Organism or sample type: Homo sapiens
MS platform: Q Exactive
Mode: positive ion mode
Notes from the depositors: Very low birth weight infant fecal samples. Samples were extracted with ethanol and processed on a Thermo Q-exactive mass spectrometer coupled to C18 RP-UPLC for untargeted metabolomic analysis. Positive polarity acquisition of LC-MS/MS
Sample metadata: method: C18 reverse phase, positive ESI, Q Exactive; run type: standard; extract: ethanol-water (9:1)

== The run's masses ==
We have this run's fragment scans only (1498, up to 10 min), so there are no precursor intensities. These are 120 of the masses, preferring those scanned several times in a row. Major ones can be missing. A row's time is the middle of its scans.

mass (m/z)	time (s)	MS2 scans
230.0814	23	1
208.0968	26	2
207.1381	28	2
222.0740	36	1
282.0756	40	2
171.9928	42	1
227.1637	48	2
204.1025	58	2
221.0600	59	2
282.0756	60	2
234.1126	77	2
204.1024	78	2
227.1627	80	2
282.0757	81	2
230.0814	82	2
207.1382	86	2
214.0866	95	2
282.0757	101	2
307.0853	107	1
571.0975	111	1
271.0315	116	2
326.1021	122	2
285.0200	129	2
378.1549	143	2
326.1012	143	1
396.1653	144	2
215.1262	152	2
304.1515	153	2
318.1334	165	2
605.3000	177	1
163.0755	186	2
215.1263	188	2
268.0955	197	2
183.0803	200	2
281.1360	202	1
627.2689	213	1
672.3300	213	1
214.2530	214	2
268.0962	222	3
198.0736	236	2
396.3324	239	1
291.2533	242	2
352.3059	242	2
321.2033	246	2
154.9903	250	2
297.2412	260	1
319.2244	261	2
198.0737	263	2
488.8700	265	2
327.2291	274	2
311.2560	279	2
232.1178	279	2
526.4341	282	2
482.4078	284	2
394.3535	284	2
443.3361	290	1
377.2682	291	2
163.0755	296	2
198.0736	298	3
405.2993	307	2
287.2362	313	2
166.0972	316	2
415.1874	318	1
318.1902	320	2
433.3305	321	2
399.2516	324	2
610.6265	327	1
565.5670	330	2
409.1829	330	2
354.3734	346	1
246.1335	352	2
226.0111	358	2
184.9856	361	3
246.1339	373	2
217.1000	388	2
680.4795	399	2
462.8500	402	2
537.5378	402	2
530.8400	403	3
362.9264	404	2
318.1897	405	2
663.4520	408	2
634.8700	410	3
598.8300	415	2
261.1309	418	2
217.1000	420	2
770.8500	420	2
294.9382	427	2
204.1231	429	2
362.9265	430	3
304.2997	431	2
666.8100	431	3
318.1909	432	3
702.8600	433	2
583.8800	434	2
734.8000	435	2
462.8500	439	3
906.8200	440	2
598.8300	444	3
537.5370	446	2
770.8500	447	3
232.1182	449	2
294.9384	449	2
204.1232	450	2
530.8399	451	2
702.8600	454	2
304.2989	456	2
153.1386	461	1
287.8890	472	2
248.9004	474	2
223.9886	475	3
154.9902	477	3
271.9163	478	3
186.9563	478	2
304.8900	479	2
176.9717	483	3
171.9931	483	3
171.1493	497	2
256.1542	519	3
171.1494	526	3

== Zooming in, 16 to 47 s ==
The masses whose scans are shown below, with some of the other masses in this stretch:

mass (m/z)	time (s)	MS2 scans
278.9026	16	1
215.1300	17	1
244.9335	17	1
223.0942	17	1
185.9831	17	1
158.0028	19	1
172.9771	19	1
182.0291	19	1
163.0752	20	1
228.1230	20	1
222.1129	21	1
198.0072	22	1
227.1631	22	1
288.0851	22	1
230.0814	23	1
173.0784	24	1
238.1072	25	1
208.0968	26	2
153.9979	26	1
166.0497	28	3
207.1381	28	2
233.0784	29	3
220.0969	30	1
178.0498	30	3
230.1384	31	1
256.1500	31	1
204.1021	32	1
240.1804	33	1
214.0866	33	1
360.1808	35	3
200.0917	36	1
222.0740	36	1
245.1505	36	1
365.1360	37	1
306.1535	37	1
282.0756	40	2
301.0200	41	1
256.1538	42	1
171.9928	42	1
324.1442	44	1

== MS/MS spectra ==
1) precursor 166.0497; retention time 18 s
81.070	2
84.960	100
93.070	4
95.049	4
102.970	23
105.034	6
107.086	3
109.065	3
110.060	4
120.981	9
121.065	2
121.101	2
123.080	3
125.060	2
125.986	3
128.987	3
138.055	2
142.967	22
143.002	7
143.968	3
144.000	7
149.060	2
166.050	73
Ion formula probably C8H8NO3+. This scan alone may not settle the call. Some main peaks are unassigned, so the spectrum may be mixed.

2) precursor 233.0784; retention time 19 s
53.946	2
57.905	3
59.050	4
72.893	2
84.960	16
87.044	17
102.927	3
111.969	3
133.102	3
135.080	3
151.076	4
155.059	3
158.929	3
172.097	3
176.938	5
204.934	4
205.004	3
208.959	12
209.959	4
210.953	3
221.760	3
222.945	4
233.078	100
Ion formula probably C11H14NaO4+. This scan alone may not settle the call.

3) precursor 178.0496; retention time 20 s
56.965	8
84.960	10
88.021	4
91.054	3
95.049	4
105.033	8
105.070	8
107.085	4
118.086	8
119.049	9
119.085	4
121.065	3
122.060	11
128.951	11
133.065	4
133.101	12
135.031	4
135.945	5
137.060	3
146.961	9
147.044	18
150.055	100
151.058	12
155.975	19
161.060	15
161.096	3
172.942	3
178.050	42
C9H8NO3+; most likely C9H7NO3 as [M+H]+. No structure assigned.
Peak assignments:
178.050 precursor
150.055 C8H8NO2+
122.060 C7H8NO+
119.049 C8H7O+
105.033 C7H5O+

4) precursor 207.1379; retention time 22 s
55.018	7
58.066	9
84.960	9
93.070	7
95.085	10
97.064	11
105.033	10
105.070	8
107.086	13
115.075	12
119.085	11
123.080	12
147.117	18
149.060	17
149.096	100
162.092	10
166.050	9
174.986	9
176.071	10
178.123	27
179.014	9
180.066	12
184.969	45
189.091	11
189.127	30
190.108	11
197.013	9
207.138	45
C13H19O2+; most likely C13H18O2 as [M+H]+. No structure assigned.
Peak assignments:
207.138 precursor
189.127 C13H17O+
149.096 C10H13O+
149.060 C9H9O2+
147.117 C11H15+
123.080 C8H11O+
119.085 C9H11+
115.075 C6H11O2+
107.086 C8H11+
105.070 C8H9+
105.033 C7H5O+
97.064 C6H9O+
95.085 C7H11+
93.070 C7H9+
55.018 C3H3O+

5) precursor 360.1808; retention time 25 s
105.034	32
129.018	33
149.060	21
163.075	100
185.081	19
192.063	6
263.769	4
C20H26NO5+; most likely C20H22O5 as [M+NH4]+. No structure assigned.
Peak assignments:
185.081 C9H13O4+
163.075 C10H11O2+
149.060 C9H9O2+
129.018 C5H5O4+
105.034 C7H5O+

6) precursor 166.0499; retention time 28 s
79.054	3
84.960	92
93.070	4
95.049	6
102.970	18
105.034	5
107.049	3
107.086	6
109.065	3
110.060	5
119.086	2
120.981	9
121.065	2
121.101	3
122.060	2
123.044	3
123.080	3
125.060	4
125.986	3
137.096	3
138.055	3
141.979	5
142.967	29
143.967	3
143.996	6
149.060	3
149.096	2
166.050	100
Ion formula probably C8H8NO3+. This scan alone may not settle the call. Some main peaks are unassigned, so the spectrum may be mixed.

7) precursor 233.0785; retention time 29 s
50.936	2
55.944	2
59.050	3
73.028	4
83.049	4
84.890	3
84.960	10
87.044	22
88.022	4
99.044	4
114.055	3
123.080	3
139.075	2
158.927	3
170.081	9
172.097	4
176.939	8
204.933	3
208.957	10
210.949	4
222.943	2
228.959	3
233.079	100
Likely inorganic or metal-containing ion. This scan alone may not settle the call.

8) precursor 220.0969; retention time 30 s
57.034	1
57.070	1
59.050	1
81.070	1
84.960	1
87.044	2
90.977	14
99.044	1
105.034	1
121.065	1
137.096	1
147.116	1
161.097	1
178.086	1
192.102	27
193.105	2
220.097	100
Ion formula probably C12H14NO3+.
Peak assignments:
220.097 precursor
192.102 C11H14NO2+
178.086 C10H12NO2+
161.097 C11H13O+
87.044 C4H7O2+

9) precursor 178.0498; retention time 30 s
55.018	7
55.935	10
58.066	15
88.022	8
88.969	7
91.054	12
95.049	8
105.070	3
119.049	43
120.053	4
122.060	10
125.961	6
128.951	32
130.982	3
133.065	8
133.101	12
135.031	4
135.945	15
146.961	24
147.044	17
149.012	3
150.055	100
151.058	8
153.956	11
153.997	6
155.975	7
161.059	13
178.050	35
Ion formula probably C9H8NO3+.
Peak assignments:
178.050 precursor
150.055 C8H8NO2+
122.060 C7H8NO+
119.049 C8H7O+
95.049 C6H7O+
91.054 C7H7+
55.018 C3H3O+

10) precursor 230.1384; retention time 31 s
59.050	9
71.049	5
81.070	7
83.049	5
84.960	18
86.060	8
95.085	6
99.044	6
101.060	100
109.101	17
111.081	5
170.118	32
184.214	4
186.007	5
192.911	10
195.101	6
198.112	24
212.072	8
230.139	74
C11H20NO4+; most likely C11H19NO4 as [M+H]+. No structure assigned.
Peak assignments:
230.139 precursor
198.112 C10H16NO3+
195.101 C11H15O3+
170.118 C9H16NO2+
111.081 C7H11O+
109.101 C8H13+
101.060 C5H9O2+
99.044 C5H7O2+
95.085 C7H11+
86.060 C4H8NO+
83.049 C5H7O+
81.070 C6H9+
71.049 C4H7O+
59.050 C3H7O+

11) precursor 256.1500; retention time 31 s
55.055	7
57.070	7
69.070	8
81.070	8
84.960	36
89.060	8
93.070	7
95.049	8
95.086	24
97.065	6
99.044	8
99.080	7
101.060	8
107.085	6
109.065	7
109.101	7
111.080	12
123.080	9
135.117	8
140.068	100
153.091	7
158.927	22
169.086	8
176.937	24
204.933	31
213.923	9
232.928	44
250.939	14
Ion formula probably C11H23NNaO4+. This ion alone may not settle the call. Some main peaks are unassigned, so the spectrum may be mixed.

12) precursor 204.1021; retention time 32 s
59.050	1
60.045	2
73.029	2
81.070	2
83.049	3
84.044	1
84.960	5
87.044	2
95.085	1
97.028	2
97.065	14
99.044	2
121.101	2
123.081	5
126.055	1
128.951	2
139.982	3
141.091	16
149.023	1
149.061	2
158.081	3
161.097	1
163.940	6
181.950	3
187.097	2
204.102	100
Ion formula probably C12H14NO2+.

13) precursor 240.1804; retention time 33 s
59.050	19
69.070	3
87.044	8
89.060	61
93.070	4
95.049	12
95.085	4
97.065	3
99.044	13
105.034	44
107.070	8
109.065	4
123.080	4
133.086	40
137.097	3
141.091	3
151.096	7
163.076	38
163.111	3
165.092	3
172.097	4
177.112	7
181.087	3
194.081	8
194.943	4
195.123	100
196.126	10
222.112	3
C10H26NO5+; most likely C10H22O5 as [M+NH4]+. No structure assigned. Likely class: Organooxygen compounds.
Peak assignments:
195.123 C8H19O5+
177.112 C8H17O4+
151.096 C6H15O4+
123.080 C8H11O+
107.070 C4H11O3+
99.044 C5H7O2+
95.049 C6H7O+
89.060 C4H9O2+
87.044 C4H7O2+
59.050 C3H7O+
Possible structures for C10H22O5 [M+NH4]+ (probability):
16% 3,6,9,12-Tetraoxatetradecan-1-ol, CCOCCOCCOCCOCCO
84% something else

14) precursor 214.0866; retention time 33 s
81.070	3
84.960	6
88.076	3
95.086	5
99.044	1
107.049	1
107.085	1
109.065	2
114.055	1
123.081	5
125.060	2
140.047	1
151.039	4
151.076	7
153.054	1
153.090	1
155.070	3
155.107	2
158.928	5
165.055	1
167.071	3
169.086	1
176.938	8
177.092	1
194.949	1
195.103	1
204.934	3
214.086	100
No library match. Formula: undetermined. Small ions: 88.076 C4H10NO+, 81.070 C6H9+.

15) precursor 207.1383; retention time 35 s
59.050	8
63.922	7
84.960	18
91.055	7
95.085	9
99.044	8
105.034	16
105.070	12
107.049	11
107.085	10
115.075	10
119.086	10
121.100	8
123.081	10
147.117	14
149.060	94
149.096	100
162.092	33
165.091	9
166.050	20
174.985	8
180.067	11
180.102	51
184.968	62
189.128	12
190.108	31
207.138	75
C13H19O2+; most likely C13H18O2 as [M+H]+. No structure assigned.
Peak assignments:
207.138 precursor
189.128 C13H17O+
165.091 C10H13O2+
149.096 C10H13O+
149.060 C9H9O2+
147.117 C11H15+
123.081 C8H11O+
121.100 C9H13+
119.086 C9H11+
115.075 C6H11O2+
107.085 C8H11+
107.049 C7H7O+
105.070 C8H9+
105.034 C7H5O+
99.044 C5H7O2+
95.085 C7H11+
91.055 C7H7+
59.050 C3H7O+

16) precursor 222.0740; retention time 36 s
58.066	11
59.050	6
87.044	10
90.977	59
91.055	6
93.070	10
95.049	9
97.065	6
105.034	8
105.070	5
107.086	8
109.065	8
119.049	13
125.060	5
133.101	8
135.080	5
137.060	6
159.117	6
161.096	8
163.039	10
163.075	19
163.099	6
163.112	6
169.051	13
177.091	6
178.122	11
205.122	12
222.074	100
Ion formula probably C9H13NNaO4+. This scan alone may not settle the call.

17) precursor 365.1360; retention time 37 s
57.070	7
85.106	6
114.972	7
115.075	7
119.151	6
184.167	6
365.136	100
Ion formula probably C20H22NaO5+. This scan alone may not settle the call.

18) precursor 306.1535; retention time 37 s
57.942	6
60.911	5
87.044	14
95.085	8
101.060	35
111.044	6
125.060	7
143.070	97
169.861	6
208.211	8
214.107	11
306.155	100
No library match. Formula candidates: C13H24NO7+ 0.40. Small ions: 95.085 C7H11+, 87.044 C4H7O2+.

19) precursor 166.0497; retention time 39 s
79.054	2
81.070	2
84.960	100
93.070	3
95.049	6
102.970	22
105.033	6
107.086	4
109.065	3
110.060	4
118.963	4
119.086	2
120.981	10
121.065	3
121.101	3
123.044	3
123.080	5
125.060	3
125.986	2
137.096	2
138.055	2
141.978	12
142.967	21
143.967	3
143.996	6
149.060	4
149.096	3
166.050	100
Ion formula probably C8H8NO3+. This scan alone may not settle the call. Some main peaks are unassigned, so the spectrum may be mixed.

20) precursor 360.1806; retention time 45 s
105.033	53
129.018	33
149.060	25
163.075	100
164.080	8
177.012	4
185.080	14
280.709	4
C20H26NO5+; most likely C20H22O5 as [M+NH4]+. No structure assigned.
Peak assignments:
185.080 C9H13O4+
163.075 C10H11O2+
149.060 C9H9O2+
129.018 C5H5O4+
105.033 C7H5O+

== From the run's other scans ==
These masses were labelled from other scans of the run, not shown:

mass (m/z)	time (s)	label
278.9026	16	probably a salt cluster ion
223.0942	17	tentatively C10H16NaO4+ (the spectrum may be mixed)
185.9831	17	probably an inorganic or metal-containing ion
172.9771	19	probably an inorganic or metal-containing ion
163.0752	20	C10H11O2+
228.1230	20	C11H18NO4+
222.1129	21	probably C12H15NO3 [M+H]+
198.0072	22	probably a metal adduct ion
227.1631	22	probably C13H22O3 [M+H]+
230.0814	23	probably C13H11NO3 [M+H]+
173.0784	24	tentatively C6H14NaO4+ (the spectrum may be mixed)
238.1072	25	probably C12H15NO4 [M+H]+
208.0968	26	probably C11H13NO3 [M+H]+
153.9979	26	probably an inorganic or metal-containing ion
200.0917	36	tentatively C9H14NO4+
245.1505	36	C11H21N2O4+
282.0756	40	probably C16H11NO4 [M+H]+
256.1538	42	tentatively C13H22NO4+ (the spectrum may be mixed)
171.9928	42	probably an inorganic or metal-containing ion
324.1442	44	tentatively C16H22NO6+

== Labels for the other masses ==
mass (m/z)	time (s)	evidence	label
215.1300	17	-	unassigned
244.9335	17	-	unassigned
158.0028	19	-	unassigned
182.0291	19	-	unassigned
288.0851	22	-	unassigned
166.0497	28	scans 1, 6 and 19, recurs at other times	tentatively C8H8NO3+ (the spectrum may be mixed) (perhaps background, or a peak's tail)
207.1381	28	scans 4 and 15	probably C13H18O2 [M+H]+
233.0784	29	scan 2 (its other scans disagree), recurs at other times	tentatively C11H14NaO4+ (perhaps background, or a peak's tail)
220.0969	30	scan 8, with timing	probably [M+H-H2O]+ of the molecule that gives 238.1072 (C12H15NO4)
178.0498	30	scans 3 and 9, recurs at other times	probably C9H7NO3 [M+H]+ (perhaps background, or a peak's tail)
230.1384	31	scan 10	probably C11H19NO4 [M+H]+
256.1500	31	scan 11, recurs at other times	tentatively C11H23NNaO4+ (the spectrum may be mixed) (perhaps background, or a peak's tail)
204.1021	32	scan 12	tentatively C12H14NO2+
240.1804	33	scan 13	probably C10H22O5 [M+NH4]+
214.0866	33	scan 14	unassigned
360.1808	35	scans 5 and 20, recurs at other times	probably C20H22O5 [M+NH4]+ (perhaps background, or a peak's tail)
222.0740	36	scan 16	tentatively C9H13NNaO4+
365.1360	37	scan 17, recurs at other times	tentatively C20H22NaO5+ (perhaps background, or a peak's tail)
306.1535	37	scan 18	unassigned
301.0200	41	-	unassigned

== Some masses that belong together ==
- At 25 s, 2 masses probably come from one molecule, C12H15NO4: 238.1072 [M+H]+ and 220.0969 [M+H-H2O]+.